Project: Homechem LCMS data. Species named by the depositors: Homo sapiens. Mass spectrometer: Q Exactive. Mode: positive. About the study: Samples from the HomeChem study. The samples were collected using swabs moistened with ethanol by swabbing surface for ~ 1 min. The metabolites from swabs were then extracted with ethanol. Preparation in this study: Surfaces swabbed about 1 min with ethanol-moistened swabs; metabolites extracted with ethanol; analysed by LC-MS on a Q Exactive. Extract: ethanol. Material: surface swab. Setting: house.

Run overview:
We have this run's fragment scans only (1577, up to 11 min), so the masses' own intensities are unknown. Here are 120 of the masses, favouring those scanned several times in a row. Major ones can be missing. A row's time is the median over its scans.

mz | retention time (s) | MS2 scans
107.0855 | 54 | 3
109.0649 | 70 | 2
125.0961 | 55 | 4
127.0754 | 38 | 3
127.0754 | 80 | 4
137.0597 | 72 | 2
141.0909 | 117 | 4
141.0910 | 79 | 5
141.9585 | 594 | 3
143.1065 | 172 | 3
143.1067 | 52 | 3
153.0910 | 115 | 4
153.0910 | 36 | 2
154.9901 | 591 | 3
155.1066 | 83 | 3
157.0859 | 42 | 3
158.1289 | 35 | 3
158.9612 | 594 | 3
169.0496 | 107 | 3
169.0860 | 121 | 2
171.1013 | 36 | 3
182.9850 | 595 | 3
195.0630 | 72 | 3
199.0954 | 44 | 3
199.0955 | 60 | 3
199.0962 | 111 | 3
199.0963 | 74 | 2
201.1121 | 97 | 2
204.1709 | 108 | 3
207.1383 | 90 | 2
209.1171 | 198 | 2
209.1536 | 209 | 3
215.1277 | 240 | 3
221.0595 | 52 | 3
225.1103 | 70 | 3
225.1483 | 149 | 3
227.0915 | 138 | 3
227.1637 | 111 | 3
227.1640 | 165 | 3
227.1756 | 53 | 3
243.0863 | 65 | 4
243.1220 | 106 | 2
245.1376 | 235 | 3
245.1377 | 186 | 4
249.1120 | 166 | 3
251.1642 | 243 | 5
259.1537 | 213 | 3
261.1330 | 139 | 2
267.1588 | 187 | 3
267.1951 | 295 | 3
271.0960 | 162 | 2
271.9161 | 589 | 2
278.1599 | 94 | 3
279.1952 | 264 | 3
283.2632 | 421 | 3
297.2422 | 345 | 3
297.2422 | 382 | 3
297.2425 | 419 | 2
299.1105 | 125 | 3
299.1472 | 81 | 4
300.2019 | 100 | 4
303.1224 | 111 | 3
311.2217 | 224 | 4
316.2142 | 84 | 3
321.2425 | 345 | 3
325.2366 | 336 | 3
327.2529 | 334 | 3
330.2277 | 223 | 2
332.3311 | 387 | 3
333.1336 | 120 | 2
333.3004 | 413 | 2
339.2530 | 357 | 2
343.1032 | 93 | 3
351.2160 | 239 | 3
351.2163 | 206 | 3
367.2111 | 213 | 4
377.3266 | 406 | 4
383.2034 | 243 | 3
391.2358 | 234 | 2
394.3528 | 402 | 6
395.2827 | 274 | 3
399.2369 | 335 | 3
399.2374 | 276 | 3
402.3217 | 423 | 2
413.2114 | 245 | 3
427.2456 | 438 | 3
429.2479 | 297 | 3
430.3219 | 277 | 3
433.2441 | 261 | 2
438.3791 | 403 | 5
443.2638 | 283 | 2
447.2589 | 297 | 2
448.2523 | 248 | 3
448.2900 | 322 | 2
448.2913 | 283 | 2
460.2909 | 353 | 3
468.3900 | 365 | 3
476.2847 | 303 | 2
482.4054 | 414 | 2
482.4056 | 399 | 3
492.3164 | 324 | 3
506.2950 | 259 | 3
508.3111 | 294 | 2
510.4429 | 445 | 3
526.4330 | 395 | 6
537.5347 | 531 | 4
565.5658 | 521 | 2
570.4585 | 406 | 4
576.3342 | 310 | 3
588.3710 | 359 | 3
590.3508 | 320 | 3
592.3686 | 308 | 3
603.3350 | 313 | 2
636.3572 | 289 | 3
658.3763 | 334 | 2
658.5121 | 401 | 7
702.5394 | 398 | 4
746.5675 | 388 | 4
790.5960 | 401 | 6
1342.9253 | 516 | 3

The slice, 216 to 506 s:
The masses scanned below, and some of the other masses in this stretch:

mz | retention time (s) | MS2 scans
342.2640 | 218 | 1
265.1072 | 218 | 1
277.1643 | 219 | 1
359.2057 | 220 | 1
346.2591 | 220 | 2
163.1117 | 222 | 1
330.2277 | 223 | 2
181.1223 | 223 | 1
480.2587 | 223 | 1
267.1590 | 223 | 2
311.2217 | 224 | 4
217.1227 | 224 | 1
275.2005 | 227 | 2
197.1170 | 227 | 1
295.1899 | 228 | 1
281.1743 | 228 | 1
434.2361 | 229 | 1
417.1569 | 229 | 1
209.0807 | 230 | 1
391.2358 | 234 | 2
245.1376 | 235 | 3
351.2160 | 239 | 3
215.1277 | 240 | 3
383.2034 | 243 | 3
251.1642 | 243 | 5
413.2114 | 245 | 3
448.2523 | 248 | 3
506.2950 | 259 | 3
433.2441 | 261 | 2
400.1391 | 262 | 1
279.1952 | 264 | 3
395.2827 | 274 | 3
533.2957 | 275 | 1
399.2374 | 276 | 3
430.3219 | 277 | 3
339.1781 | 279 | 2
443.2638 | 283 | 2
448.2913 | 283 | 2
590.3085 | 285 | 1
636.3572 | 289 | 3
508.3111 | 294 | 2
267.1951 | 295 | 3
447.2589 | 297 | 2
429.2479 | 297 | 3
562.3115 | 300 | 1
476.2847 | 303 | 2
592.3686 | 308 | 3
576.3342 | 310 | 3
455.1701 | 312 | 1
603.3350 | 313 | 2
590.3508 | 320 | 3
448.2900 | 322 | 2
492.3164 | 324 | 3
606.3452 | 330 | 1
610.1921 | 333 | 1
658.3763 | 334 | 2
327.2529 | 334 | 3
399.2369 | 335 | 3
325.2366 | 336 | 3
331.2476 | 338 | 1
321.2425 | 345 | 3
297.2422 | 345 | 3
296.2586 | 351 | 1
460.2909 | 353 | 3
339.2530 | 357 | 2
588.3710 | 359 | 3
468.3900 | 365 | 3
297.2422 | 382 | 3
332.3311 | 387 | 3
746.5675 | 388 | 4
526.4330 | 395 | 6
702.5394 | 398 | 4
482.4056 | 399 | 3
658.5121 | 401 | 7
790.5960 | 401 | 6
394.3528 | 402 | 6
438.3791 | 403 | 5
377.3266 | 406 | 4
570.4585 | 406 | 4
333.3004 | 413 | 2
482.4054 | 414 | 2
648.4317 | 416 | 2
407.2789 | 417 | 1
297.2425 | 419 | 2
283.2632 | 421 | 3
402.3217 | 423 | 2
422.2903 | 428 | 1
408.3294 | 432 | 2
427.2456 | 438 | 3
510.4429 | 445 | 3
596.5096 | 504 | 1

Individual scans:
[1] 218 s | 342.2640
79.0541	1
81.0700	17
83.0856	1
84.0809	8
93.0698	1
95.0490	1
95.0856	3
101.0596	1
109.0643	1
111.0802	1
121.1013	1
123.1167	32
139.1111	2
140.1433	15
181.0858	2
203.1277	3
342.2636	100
Composition C19H36NO4+; not identified further.
Peak formulas, by exact mass:
- m/z 342.2636 C19H36NO4+ (precursor)
- m/z 203.1277 C10H19O4+
- m/z 181.0858 C10H13O3+
- m/z 140.1433 C9H18N+
- m/z 139.1111 C9H15O+
- m/z 123.1167 C9H15+
- m/z 95.0856 C7H11+
- m/z 84.0809 C5H10N+
- m/z 81.0700 C6H9+

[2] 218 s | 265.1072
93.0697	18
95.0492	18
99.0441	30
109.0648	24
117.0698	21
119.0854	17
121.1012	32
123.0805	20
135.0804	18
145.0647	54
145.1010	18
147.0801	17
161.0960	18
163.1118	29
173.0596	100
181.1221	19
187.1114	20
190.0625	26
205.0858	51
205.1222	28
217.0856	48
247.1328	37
Composition C14H17O5+; not identified further.
Peak formulas, by exact mass:
- m/z 217.0856 C13H13O3+
- m/z 205.0858 C12H13O3+
- m/z 190.0625 C11H10O3+•
- m/z 187.1114 C13H15O+
- m/z 181.1221 C11H17O2+
- m/z 173.0596 C11H9O2+
- m/z 163.1118 C11H15O+
- m/z 161.0960 C11H13O+
- m/z 147.0801 C10H11O+
- m/z 145.1010 C11H13+
- m/z 145.0647 C10H9O+
- m/z 121.1012 C9H13+
- m/z 119.0854 C9H11+
- m/z 117.0698 C9H9+
- m/z 109.0648 C7H9O+
- m/z 99.0441 C5H7O2+
- m/z 95.0492 C6H7O+
- m/z 93.0697 C7H9+

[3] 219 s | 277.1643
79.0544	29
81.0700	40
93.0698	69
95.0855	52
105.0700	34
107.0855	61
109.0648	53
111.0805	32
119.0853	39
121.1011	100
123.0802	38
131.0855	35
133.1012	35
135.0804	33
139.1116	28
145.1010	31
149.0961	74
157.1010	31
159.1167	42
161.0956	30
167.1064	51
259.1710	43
Composition C13H25O6+; not identified further. This ion alone may not settle the call.
Peak formulas, by exact mass:
- m/z 167.1064 C10H15O2+
- m/z 161.0956 C11H13O+
- m/z 159.1167 C12H15+
- m/z 157.1010 C12H13+
- m/z 149.0961 C10H13O+
- m/z 145.1010 C11H13+
- m/z 139.1116 C9H15O+
- m/z 133.1012 C10H13+
- m/z 131.0855 C10H11+
- m/z 121.1011 C9H13+
- m/z 119.0853 C9H11+
- m/z 111.0805 C7H11O+
- m/z 109.0648 C7H9O+
- m/z 107.0855 C8H11+
- m/z 105.0700 C8H9+
- m/z 95.0855 C7H11+
- m/z 93.0698 C7H9+
- m/z 81.0700 C6H9+
- m/z 79.0544 C6H7+

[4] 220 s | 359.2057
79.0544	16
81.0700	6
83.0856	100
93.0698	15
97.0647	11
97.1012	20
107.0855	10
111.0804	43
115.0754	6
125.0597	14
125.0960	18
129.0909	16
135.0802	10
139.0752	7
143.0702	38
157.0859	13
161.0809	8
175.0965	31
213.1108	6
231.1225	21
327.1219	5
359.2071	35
Composition C18H31O7+; not identified further.
Peak formulas, by exact mass:
- m/z 359.2071 C18H31O7+ (precursor)
- m/z 231.1225 C11H19O5+
- m/z 175.0965 C8H15O4+
- m/z 161.0809 C7H13O4+
- m/z 157.0859 C8H13O3+
- m/z 143.0702 C7H11O3+
- m/z 139.0752 C8H11O2+
- m/z 129.0909 C7H13O2+
- m/z 125.0597 C7H9O2+
- m/z 115.0754 C6H11O2+
- m/z 111.0804 C7H11O+
- m/z 107.0855 C8H11+
- m/z 97.1012 C7H13+
- m/z 97.0647 C6H9O+
- m/z 93.0698 C7H9+
- m/z 83.0856 C6H11+
- m/z 81.0700 C6H9+
- m/z 79.0544 C6H7+

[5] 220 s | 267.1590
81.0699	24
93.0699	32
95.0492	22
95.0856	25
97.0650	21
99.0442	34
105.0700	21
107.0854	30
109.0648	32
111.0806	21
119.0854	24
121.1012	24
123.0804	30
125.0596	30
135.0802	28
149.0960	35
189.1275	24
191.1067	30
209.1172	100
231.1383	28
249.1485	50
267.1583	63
Composition C15H23O4+; not identified further.
Peak formulas, by exact mass:
- m/z 267.1583 C15H23O4+ (precursor)
- m/z 249.1485 C15H21O3+
- m/z 231.1383 C15H19O2+
- m/z 209.1172 C12H17O3+
- m/z 191.1067 C12H15O2+
- m/z 189.1275 C13H17O+
- m/z 149.0960 C10H13O+
- m/z 125.0596 C7H9O2+
- m/z 121.1012 C9H13+
- m/z 119.0854 C9H11+
- m/z 111.0806 C7H11O+
- m/z 109.0648 C7H9O+
- m/z 107.0854 C8H11+
- m/z 105.0700 C8H9+
- m/z 99.0442 C5H7O2+
- m/z 97.0650 C6H9O+
- m/z 95.0856 C7H11+
- m/z 95.0492 C6H7O+
- m/z 93.0699 C7H9+
- m/z 81.0699 C6H9+

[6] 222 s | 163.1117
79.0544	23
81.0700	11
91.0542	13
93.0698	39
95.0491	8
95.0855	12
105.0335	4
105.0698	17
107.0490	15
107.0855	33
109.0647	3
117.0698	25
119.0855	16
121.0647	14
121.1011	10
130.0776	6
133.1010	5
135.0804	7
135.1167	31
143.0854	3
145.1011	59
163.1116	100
Composition C11H15O+; not identified further.
Peak formulas, by exact mass:
- m/z 163.1116 C11H15O+ (precursor)
- m/z 145.1011 C11H13+
- m/z 135.1167 C10H15+
- m/z 133.1010 C10H13+
- m/z 121.1011 C9H13+
- m/z 121.0647 C8H9O+
- m/z 119.0855 C9H11+
- m/z 117.0698 C9H9+
- m/z 109.0647 C7H9O+
- m/z 107.0855 C8H11+
- m/z 107.0490 C7H7O+
- m/z 105.0698 C8H9+
- m/z 105.0335 C7H5O+
- m/z 95.0855 C7H11+
- m/z 95.0491 C6H7O+
- m/z 93.0698 C7H9+
- m/z 91.0542 C7H7+
- m/z 81.0700 C6H9+
- m/z 79.0544 C6H7+

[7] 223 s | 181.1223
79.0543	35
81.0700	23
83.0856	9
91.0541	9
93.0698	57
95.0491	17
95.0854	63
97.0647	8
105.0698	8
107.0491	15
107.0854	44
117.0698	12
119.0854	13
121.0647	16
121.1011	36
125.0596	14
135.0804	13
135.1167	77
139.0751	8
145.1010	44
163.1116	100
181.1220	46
Level 3: C11H16O2 | [M+H]+ | Dihydroactinidiolide or isomer | C12=CC(=O)OC1(C)CCCC2(C)C.
Peak formulas, by exact mass:
- m/z 181.1220 C11H17O2+ (precursor)
- m/z 163.1116 C11H15O+
- m/z 145.1010 C11H13+
- m/z 139.0751 C8H11O2+
- m/z 135.1167 C10H15+
- m/z 125.0596 C7H9O2+
- m/z 121.1011 C9H13+
- m/z 121.0647 C8H9O+
- m/z 119.0854 C9H11+
- m/z 107.0854 C8H11+
- m/z 107.0491 C7H7O+
- m/z 105.0698 C8H9+
- m/z 97.0647 C6H9O+
- m/z 95.0854 C7H11+
- m/z 93.0698 C7H9+
- m/z 91.0541 C7H7+
- m/z 83.0856 C6H11+
- m/z 81.0700 C6H9+
- m/z 79.0543 C6H7+

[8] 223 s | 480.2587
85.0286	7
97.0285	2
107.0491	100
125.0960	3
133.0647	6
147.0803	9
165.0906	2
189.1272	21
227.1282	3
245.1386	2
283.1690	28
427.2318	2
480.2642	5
[M+NH4]+, C25H34O8, OCC1OC(OC(CCCCc2ccc(O)cc2)CCc2ccc(O)cc2)C(O)C(O)C1O, 2-[1,7-bis(4-hydroxyphenyl)heptan-3-yloxy]-6-(hydroxymethyl)oxane-3,4,5-triol [level 2] No standard was run, so an isomer is possible.
Peak formulas, by exact mass:
- m/z 480.2642 C25H38NO8+ (precursor)
- m/z 283.1690 C19H23O2+
- m/z 189.1272 C13H17O+
- m/z 147.0803 C10H11O+
- m/z 133.0647 C9H9O+
- m/z 107.0491 C7H7O+
- m/z 85.0286 C4H5O2+

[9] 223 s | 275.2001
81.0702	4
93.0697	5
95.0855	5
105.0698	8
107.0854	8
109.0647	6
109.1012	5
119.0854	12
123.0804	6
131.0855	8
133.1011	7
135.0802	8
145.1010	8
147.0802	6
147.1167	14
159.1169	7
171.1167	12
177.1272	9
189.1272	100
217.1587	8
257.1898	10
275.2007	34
Composition C18H27O2+; not identified further.
Peak formulas, by exact mass:
- m/z 275.2007 C18H27O2+ (precursor)
- m/z 257.1898 C18H25O+
- m/z 217.1587 C15H21O+
- m/z 189.1272 C13H17O+
- m/z 177.1272 C12H17O+
- m/z 171.1167 C13H15+
- m/z 159.1169 C12H15+
- m/z 147.1167 C11H15+
- m/z 147.0802 C10H11O+
- m/z 145.1010 C11H13+
- m/z 133.1011 C10H13+
- m/z 131.0855 C10H11+
- m/z 119.0854 C9H11+
- m/z 109.1012 C8H13+
- m/z 109.0647 C7H9O+
- m/z 107.0854 C8H11+
- m/z 105.0698 C8H9+
- m/z 95.0855 C7H11+
- m/z 93.0697 C7H9+

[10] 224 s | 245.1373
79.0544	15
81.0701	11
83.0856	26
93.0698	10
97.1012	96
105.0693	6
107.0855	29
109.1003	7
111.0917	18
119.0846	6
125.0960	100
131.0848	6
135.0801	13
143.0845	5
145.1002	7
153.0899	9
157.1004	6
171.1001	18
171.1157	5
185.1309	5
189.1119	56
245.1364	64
Formula only (level 4): C12H20O5, [M+H]+.
Peak formulas, by exact mass:
- m/z 245.1364 C12H21O5+ (precursor)
- m/z 189.1119 C9H17O4+
- m/z 145.1002 C11H13+
- m/z 131.0848 C10H11+
- m/z 119.0846 C9H11+
- m/z 109.1003 C8H13+
- m/z 107.0855 C8H11+
- m/z 105.0693 C8H9+
- m/z 97.1012 C7H13+
- m/z 93.0698 C7H9+
- m/z 83.0856 C6H11+
- m/z 81.0701 C6H9+
- m/z 79.0544 C6H7+

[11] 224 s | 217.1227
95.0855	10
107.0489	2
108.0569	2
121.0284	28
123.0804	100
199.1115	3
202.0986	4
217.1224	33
Composition C14H17O2+; not identified further.
Peak formulas, by exact mass:
- m/z 217.1224 C14H17O2+ (precursor)
- m/z 121.0284 C7H5O2+
- m/z 95.0855 C7H11+

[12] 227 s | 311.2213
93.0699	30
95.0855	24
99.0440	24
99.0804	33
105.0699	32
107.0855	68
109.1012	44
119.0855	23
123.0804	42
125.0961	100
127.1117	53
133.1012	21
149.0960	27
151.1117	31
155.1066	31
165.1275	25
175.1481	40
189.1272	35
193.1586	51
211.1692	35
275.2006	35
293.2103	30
Composition C18H31O4+; not identified further.
Peak formulas, by exact mass:
- m/z 293.2103 C18H29O3+
- m/z 275.2006 C18H27O2+
- m/z 211.1692 C13H23O2+
- m/z 193.1586 C13H21O+
- m/z 175.1481 C13H19+
- m/z 165.1275 C11H17O+
- m/z 155.1066 C9H15O2+
- m/z 151.1117 C10H15O+
- m/z 149.0960 C10H13O+
- m/z 133.1012 C10H13+
- m/z 127.1117 C8H15O+
- m/z 119.0855 C9H11+
- m/z 109.1012 C8H13+
- m/z 107.0855 C8H11+
- m/z 105.0699 C8H9+
- m/z 99.0804 C6H11O+
- m/z 99.0440 C5H7O2+
- m/z 95.0855 C7H11+
- m/z 93.0699 C7H9+

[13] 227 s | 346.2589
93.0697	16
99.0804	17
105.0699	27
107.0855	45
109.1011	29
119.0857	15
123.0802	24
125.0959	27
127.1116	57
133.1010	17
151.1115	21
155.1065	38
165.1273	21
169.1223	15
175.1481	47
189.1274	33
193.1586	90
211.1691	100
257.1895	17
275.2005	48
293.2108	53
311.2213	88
C18H36NO5+; most likely C18H32O5 as [M+NH4]+. No structure assigned.
Peak formulas, by exact mass:
- m/z 311.2213 C18H31O4+
- m/z 293.2108 C18H29O3+
- m/z 275.2005 C18H27O2+
- m/z 257.1895 C18H25O+
- m/z 211.1691 C13H23O2+
- m/z 189.1274 C13H17O+
- m/z 175.1481 C13H19+
- m/z 169.1223 C10H17O2+
- m/z 165.1273 C11H17O+
- m/z 155.1065 C9H15O2+
- m/z 151.1115 C10H15O+
- m/z 133.1010 C10H13+
- m/z 127.1116 C8H15O+
- m/z 119.0857 C9H11+
- m/z 109.1011 C8H13+
- m/z 107.0855 C8H11+
- m/z 105.0699 C8H9+
- m/z 99.0804 C6H11O+
- m/z 93.0697 C7H9+

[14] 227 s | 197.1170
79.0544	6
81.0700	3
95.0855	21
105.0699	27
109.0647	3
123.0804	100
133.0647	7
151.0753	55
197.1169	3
Composition C11H17O3+; not identified further.
Peak formulas, by exact mass:
- m/z 197.1169 C11H17O3+ (precursor)
- m/z 151.0753 C9H11O2+
- m/z 133.0647 C9H9O+
- m/z 105.0699 C8H9+
- m/z 95.0855 C7H11+
- m/z 79.0544 C6H7+

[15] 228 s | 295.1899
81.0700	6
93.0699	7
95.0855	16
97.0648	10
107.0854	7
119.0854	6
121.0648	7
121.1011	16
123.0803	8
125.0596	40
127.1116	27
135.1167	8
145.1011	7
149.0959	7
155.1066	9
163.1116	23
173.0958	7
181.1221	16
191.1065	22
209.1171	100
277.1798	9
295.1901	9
Composition C17H27O4+; not identified further.
Peak formulas, by exact mass:
- m/z 295.1901 C17H27O4+ (precursor)
- m/z 277.1798 C17H25O3+
- m/z 209.1171 C12H17O3+
- m/z 191.1065 C12H15O2+
- m/z 181.1221 C11H17O2+
- m/z 163.1116 C11H15O+
- m/z 155.1066 C9H15O2+
- m/z 149.0959 C10H13O+
- m/z 145.1011 C11H13+
- m/z 135.1167 C10H15+
- m/z 127.1116 C8H15O+
- m/z 125.0596 C7H9O2+
- m/z 121.1011 C9H13+
- m/z 121.0648 C8H9O+
- m/z 119.0854 C9H11+
- m/z 107.0854 C8H11+
- m/z 97.0648 C6H9O+
- m/z 95.0855 C7H11+
- m/z 93.0699 C7H9+
- m/z 81.0700 C6H9+

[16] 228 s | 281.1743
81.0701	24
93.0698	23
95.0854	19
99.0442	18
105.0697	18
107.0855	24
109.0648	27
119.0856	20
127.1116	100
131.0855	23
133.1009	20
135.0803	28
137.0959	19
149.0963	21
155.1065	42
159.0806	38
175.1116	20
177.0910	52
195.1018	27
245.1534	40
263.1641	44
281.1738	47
Composition C16H25O4+; not identified further.
Peak formulas, by exact mass:
- m/z 281.1738 C16H25O4+ (precursor)
- m/z 263.1641 C16H23O3+
- m/z 245.1534 C16H21O2+
- m/z 195.1018 C11H15O3+
- m/z 177.0910 C11H13O2+
- m/z 175.1116 C12H15O+
- m/z 155.1065 C9H15O2+
- m/z 149.0963 C10H13O+
- m/z 137.0959 C9H13O+
- m/z 133.1009 C10H13+
- m/z 131.0855 C10H11+
- m/z 127.1116 C8H15O+
- m/z 119.0856 C9H11+
- m/z 109.0648 C7H9O+
- m/z 107.0855 C8H11+
- m/z 105.0697 C8H9+
- m/z 99.0442 C5H7O2+
- m/z 95.0854 C7H11+
- m/z 93.0698 C7H9+
- m/z 81.0701 C6H9+

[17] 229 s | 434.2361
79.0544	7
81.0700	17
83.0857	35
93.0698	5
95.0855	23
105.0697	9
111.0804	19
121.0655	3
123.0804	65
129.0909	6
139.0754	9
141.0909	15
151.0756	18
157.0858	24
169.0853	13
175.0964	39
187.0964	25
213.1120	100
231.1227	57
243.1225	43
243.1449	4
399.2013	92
C20H36NO9+; most likely C20H32O9 as [M+NH4]+. No structure assigned.
Peak formulas, by exact mass:
- m/z 399.2013 C20H31O8+
- m/z 243.1225 C12H19O5+
- m/z 231.1227 C11H19O5+
- m/z 213.1120 C11H17O4+
- m/z 187.0964 C9H15O4+
- m/z 175.0964 C8H15O4+
- m/z 169.0853 C9H13O3+
- m/z 157.0858 C8H13O3+
- m/z 151.0756 C9H11O2+
- m/z 141.0909 C8H13O2+
- m/z 139.0754 C8H11O2+
- m/z 129.0909 C7H13O2+
- m/z 111.0804 C7H11O+
- m/z 105.0697 C8H9+
- m/z 95.0855 C7H11+
- m/z 93.0698 C7H9+
- m/z 83.0857 C6H11+
- m/z 81.0700 C6H9+
- m/z 79.0544 C6H7+

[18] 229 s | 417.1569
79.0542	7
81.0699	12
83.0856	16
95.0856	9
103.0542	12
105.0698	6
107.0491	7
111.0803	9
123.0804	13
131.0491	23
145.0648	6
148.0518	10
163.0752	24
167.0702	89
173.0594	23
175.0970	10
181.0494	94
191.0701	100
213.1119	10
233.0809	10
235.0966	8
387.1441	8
Composition C22H25O8+; not identified further.
Peak formulas, by exact mass:
- m/z 387.1441 C21H23O7+
- m/z 235.0966 C13H15O4+
- m/z 233.0809 C13H13O4+
- m/z 213.1119 C11H17O4+
- m/z 191.0701 C11H11O3+
- m/z 181.0494 C9H9O4+
- m/z 175.0970 C8H15O4+
- m/z 173.0594 C11H9O2+
- m/z 167.0702 C9H11O3+
- m/z 163.0752 C10H11O2+
- m/z 145.0648 C10H9O+
- m/z 131.0491 C9H7O+
- m/z 111.0803 C7H11O+
- m/z 107.0491 C7H7O+
- m/z 105.0698 C8H9+
- m/z 103.0542 C8H7+
- m/z 95.0856 C7H11+
- m/z 83.0856 C6H11+
- m/z 81.0699 C6H9+
- m/z 79.0542 C6H7+

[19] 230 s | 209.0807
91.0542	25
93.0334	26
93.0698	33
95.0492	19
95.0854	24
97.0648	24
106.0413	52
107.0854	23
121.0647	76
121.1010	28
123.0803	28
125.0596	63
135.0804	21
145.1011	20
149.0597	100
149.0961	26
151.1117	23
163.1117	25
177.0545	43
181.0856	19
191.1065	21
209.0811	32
Composition C11H13O4+; not identified further.
Peak formulas, by exact mass:
- m/z 209.0811 C11H13O4+ (precursor)
- m/z 181.0856 C10H13O3+
- m/z 177.0545 C10H9O3+
- m/z 149.0597 C9H9O2+
- m/z 125.0596 C7H9O2+
- m/z 121.1010 C9H13+
- m/z 121.0647 C8H9O+
- m/z 107.0854 C8H11+
- m/z 106.0413 C7H6O+•
- m/z 97.0648 C6H9O+
- m/z 95.0854 C7H11+
- m/z 95.0492 C6H7O+
- m/z 93.0698 C7H9+
- m/z 93.0334 C6H5O+
- m/z 91.0542 C7H7+

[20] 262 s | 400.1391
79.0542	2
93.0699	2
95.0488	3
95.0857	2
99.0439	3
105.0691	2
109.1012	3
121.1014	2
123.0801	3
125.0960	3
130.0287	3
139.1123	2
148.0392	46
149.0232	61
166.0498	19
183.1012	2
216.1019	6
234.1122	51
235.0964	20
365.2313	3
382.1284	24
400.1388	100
C21H22NO7+; most likely C21H21NO7 as [M+H]+. No structure assigned.
Peak formulas, by exact mass:
- m/z 400.1388 C21H22NO7+ (precursor)
- m/z 382.1284 C21H20NO6+
- m/z 235.0964 C13H15O4+
- m/z 234.1122 C13H16NO3+
- m/z 216.1019 C13H14NO2+
- m/z 166.0498 C8H8NO3+
- m/z 149.0232 C8H5O3+
- m/z 148.0392 C8H6NO2+
- m/z 109.1012 C8H13+
- m/z 99.0439 C5H7O2+
- m/z 95.0488 C6H7O+

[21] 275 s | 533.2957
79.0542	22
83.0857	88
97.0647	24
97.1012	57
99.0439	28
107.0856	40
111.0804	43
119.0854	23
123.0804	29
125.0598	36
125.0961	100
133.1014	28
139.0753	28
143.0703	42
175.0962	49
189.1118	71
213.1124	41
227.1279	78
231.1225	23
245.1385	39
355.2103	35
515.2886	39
Precursor ion composition C26H45O11+; no structure assigned.
Peak formulas, by exact mass:
- m/z 355.2103 C19H31O6+
- m/z 245.1385 C12H21O5+
- m/z 231.1225 C11H19O5+
- m/z 227.1279 C12H19O4+
- m/z 213.1124 C11H17O4+
- m/z 189.1118 C9H17O4+
- m/z 175.0962 C8H15O4+
- m/z 143.0703 C7H11O3+
- m/z 139.0753 C8H11O2+
- m/z 133.1014 C10H13+
- m/z 125.0598 C7H9O2+
- m/z 119.0854 C9H11+
- m/z 111.0804 C7H11O+
- m/z 107.0856 C8H11+
- m/z 99.0439 C5H7O2+
- m/z 97.1012 C7H13+
- m/z 97.0647 C6H9O+
- m/z 83.0857 C6H11+
- m/z 79.0542 C6H7+

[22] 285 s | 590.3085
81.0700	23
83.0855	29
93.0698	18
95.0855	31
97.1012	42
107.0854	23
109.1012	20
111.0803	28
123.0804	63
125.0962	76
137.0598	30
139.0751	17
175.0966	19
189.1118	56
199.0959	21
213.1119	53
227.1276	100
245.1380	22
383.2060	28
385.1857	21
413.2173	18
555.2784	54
Formula candidates: C28H49NO10P+, score 0.65; C33H45NNaO7+, score 0.09. Top candidate: [M+H]+ of C28H48NO10P. Under C28H49NO10P+: assigned product ions: 383.2060 C20H31O7+, 245.1380 C12H21O5+, 227.1276 C12H19O4+, 213.1119 C11H17O4+, 199.0959 C10H15O4+, 189.1118 C9H17O4+, 175.0966 C8H15O4+, 139.0751 C8H11O2+, 137.0598 C8H9O2+, 111.0803 C7H11O+, 109.1012 C8H13+, 107.0854 C8H11+, 97.1012 C7H13+, 95.0855 C7H11+, 93.0698 C7H9+, 83.0855 C6H11+, 81.0700 C6H9+.

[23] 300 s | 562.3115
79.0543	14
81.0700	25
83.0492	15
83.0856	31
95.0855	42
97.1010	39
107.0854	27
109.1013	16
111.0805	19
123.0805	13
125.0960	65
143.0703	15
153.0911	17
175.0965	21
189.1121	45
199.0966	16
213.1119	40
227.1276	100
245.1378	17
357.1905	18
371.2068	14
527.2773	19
By mass alone: 143.0703 C7H11O3+, 111.0805 C7H11O+, 109.1013 C8H13+, 107.0854 C8H11+, 97.1010 C7H13+, 95.0855 C7H11+, 83.0856 C6H11+, 83.0492 C5H7O+, 81.0700 C6H9+, 79.0543 C6H7+. Formula candidates: C29H44N3O8+, score 0.36.

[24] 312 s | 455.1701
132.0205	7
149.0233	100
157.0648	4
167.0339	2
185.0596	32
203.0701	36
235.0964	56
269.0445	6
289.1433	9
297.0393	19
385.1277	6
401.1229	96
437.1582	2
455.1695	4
Ion formula probably C25H27O8+.
Peak formulas, by exact mass:
- m/z 455.1695 C25H27O8+ (precursor)
- m/z 401.1229 C21H21O8+
- m/z 385.1277 C21H21O7+
- m/z 297.0393 C16H9O6+
- m/z 289.1433 C17H21O4+
- m/z 269.0445 C15H9O5+
- m/z 235.0964 C13H15O4+
- m/z 203.0701 C12H11O3+
- m/z 185.0596 C12H9O2+
- m/z 157.0648 C11H9O+
- m/z 149.0233 C8H5O3+

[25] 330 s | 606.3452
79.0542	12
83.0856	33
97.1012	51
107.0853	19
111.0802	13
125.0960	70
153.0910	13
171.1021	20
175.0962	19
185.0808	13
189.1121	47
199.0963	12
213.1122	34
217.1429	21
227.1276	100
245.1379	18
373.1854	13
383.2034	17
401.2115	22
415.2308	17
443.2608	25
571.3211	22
Ion formula probably C29H52NO12+.
Peak formulas, by exact mass:
- m/z 415.2308 C21H35O8+
- m/z 373.1854 C18H29O8+
- m/z 245.1379 C12H21O5+
- m/z 227.1276 C12H19O4+
- m/z 217.1429 C11H21O4+
- m/z 213.1122 C11H17O4+
- m/z 199.0963 C10H15O4+
- m/z 189.1121 C9H17O4+
- m/z 185.0808 C9H13O4+
- m/z 175.0962 C8H15O4+
- m/z 171.1021 C9H15O3+
- m/z 153.0910 C9H13O2+
- m/z 111.0802 C7H11O+
- m/z 107.0853 C8H11+
- m/z 97.1012 C7H13+
- m/z 83.0856 C6H11+
- m/z 79.0542 C6H7+

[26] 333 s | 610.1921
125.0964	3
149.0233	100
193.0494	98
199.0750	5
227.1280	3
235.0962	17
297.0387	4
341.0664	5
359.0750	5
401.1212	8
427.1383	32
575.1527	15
C31H32NO12+; most likely C31H28O12 as [M+NH4]+. No structure assigned.
Peak formulas, by exact mass:
- m/z 575.1527 C31H27O11+
- m/z 427.1383 C23H23O8+
- m/z 401.1212 C21H21O8+
- m/z 359.0750 C18H15O8+
- m/z 341.0664 C18H13O7+
- m/z 297.0387 C16H9O6+
- m/z 235.0962 C13H15O4+
- m/z 199.0750 C13H11O2+
- m/z 193.0494 C10H9O4+
- m/z 149.0233 C8H5O3+

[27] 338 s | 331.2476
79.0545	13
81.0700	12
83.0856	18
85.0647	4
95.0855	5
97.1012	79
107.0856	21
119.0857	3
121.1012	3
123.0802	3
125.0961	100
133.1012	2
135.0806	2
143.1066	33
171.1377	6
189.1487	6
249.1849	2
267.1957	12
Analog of Dibutyl nonanedioate (CCCCOC(=O)CCCCCCCC(=O)OCCCC); mass difference +30.0106, +CH2O. (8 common, 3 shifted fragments) Ion C18H35O5+, neutral C18H34O5. The scaffold is a hypothesis.
Peak formulas, by exact mass:
- m/z 143.1066 C8H15O2+
- m/z 107.0856 C8H11+
- m/z 97.1012 C7H13+
- m/z 85.0647 C5H9O+
- m/z 83.0856 C6H11+
- m/z 81.0700 C6H9+
- m/z 79.0545 C6H7+

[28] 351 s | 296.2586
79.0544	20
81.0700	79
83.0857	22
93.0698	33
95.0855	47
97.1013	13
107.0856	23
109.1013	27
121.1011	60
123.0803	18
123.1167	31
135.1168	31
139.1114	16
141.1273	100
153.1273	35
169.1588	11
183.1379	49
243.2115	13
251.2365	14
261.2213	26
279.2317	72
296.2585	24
Composition C18H34NO2+; not identified further.
Peak formulas, by exact mass:
- m/z 296.2585 C18H34NO2+ (precursor)
- m/z 279.2317 C18H31O2+
- m/z 261.2213 C18H29O+
- m/z 251.2365 C17H31O+
- m/z 243.2115 C18H27+
- m/z 183.1379 C11H19O2+
- m/z 169.1588 C11H21O+
- m/z 153.1273 C10H17O+
- m/z 141.1273 C9H17O+
- m/z 139.1114 C9H15O+
- m/z 135.1168 C10H15+
- m/z 123.1167 C9H15+
- m/z 121.1011 C9H13+
- m/z 109.1013 C8H13+
- m/z 107.0856 C8H11+
- m/z 97.1013 C7H13+
- m/z 95.0855 C7H11+
- m/z 93.0698 C7H9+
- m/z 83.0857 C6H11+
- m/z 81.0700 C6H9+
- m/z 79.0544 C6H7+

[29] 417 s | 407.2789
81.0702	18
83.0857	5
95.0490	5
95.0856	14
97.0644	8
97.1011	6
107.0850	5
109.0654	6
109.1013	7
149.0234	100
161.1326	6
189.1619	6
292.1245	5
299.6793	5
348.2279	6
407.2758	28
Ion formula probably C24H39O5+.
Peak formulas, by exact mass:
- m/z 407.2758 C24H39O5+ (precursor)
- m/z 161.1326 C12H17+
- m/z 149.0234 C8H5O3+
- m/z 109.1013 C8H13+
- m/z 109.0654 C7H9O+
- m/z 107.0850 C8H11+
- m/z 97.1011 C7H13+
- m/z 97.0644 C6H9O+
- m/z 95.0856 C7H11+
- m/z 95.0490 C6H7O+
- m/z 83.0857 C6H11+
- m/z 81.0702 C6H9+

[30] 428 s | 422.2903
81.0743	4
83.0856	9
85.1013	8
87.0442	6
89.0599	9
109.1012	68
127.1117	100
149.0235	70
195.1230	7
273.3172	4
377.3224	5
Ion formula probably C24H40NO5+.
Peak formulas, by exact mass:
- m/z 195.1230 C8H19O5+
- m/z 149.0235 C8H5O3+
- m/z 127.1117 C8H15O+
- m/z 109.1012 C8H13+
- m/z 87.0442 C4H7O2+
- m/z 85.1013 C6H13+
- m/z 83.0856 C6H11+

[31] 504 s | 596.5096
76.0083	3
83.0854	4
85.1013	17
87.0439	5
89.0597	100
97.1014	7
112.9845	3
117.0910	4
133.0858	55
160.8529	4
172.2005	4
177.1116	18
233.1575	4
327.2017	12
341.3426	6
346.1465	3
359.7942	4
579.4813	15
C32H70NO8+; most likely C32H66O8 as [M+NH4]+. No structure assigned.
Peak formulas, by exact mass:
- m/z 579.4813 C32H67O8+
- m/z 327.2017 C14H31O8+
- m/z 97.1014 C7H13+
- m/z 87.0439 C4H7O2+
- m/z 85.1013 C6H13+
- m/z 83.0854 C6H11+
Possible structures for C32H66O8 [M+NH4]+ (probability):
- CCCCCCCCCCCCCCCCCCOCCOCCOCCOCCOCCOCCOCCO (51%)
- not listed (49%)

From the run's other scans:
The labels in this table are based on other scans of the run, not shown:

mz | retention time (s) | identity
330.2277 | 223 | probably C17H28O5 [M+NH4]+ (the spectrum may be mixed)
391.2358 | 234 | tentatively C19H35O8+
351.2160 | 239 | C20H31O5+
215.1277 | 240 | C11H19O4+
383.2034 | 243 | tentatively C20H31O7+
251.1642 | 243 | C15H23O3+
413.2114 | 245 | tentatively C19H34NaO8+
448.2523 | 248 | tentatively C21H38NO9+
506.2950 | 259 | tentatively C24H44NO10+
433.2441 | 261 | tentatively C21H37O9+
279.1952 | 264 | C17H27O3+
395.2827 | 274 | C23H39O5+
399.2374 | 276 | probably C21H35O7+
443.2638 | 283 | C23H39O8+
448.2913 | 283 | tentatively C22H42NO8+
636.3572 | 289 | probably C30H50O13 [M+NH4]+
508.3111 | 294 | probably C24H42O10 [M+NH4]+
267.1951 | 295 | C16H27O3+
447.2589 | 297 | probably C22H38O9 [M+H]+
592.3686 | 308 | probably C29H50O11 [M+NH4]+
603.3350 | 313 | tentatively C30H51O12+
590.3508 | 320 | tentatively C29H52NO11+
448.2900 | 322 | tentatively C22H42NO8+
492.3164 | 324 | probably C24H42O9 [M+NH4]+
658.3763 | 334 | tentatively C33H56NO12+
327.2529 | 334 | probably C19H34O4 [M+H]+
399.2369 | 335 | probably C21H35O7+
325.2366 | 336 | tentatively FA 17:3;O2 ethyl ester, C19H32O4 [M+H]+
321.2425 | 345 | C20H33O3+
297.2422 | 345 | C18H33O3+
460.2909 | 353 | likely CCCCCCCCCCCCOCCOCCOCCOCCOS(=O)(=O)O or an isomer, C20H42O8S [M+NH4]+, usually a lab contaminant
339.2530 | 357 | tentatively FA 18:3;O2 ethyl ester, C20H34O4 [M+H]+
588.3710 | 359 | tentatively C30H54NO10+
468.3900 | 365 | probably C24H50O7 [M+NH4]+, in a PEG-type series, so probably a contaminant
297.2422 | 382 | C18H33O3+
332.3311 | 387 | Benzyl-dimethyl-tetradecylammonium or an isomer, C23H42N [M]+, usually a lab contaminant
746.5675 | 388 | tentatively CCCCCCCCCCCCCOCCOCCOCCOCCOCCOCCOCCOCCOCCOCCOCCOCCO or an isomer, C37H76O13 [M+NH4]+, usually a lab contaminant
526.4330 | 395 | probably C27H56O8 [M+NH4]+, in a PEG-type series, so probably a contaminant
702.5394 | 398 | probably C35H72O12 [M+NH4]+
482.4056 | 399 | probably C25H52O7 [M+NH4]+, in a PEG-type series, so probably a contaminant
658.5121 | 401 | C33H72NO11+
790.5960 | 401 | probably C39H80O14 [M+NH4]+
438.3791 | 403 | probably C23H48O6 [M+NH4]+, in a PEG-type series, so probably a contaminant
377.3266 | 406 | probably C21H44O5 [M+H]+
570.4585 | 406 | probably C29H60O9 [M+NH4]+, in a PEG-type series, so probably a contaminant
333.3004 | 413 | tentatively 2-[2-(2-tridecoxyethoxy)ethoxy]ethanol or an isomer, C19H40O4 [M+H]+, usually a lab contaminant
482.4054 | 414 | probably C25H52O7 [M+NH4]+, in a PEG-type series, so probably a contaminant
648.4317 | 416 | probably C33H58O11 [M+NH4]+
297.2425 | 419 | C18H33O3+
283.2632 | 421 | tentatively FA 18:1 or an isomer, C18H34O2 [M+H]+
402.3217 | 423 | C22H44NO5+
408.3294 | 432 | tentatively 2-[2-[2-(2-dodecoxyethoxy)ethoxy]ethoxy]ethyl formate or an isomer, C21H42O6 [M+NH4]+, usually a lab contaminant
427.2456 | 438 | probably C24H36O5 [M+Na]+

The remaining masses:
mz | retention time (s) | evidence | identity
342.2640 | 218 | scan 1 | C19H36NO4+
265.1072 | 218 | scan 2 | C14H17O5+
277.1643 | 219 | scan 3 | probably C13H25O6+
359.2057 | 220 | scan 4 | C18H31O7+
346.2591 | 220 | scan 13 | probably C18H32O5 [M+NH4]+
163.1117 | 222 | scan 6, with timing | probably [M+H-H2O]+ of the molecule that gives 181.1223 (tentatively Dihydroactinidiolide or an isomer)
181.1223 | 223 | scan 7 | tentatively Dihydroactinidiolide or an isomer, C11H16O2 [M+H]+
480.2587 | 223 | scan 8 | putatively 2-[1,7-bis(4-hydroxyphenyl)heptan-3-yloxy]-6-(hydroxymethyl)oxane-3,4,5-triol or an isomer, C25H34O8 [M+NH4]+
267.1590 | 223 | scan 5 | C15H23O4+
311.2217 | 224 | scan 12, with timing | probably [M+H-H2O]+ of the molecule that gives 346.2591 (C18H32O5)
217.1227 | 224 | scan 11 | C14H17O2+
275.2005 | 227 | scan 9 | C18H27O2+
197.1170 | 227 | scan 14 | C11H17O3+
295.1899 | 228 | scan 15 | C17H27O4+
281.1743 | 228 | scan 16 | C16H25O4+
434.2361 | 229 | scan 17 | probably C20H32O9 [M+NH4]+
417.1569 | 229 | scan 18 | C22H25O8+
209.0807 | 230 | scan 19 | C11H13O4+
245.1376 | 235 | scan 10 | probably C12H20O5 [M+H]+
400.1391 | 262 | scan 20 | probably C21H21NO7 [M+H]+
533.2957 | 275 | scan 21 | C26H45O11+
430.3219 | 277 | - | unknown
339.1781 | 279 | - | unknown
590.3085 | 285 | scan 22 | unknown
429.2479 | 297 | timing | probably [M+H-H2O]+ of the molecule that gives 447.2589 (C22H38O9)
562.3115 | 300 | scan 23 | unknown
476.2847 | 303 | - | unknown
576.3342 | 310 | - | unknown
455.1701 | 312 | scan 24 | tentatively C25H27O8+
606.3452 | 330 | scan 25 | tentatively C29H52NO12+
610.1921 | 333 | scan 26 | probably C31H28O12 [M+NH4]+
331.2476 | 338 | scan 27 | C18H35O5+
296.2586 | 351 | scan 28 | C18H34NO2+
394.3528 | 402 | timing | probably [M+NH4]+ of the molecule that gives 377.3266 (C21H44O5)
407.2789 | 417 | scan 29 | tentatively C24H39O5+
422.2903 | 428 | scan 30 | tentatively C24H40NO5+
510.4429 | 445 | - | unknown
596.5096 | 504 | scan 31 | probably C32H66O8 [M+NH4]+

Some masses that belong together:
- At 220 s, 2 masses probably come from one molecule, C18H32O5: 346.2591 [M+NH4]+ and 311.2217 [M+H-H2O]+.
- At 223 s, 2 masses probably come from one molecule, tentatively Dihydroactinidiolide or an isomer (C11H16O2): 181.1223 [M+H]+ and 163.1117 [M+H-H2O]+.
- At 297 s, 2 masses probably come from one molecule, C22H38O9: 447.2589 [M+H]+ and 429.2479 [M+H-H2O]+.
- At 406 s, 2 masses probably come from one molecule, C21H44O5: 377.3266 [M+H]+ and 394.3528 [M+NH4]+.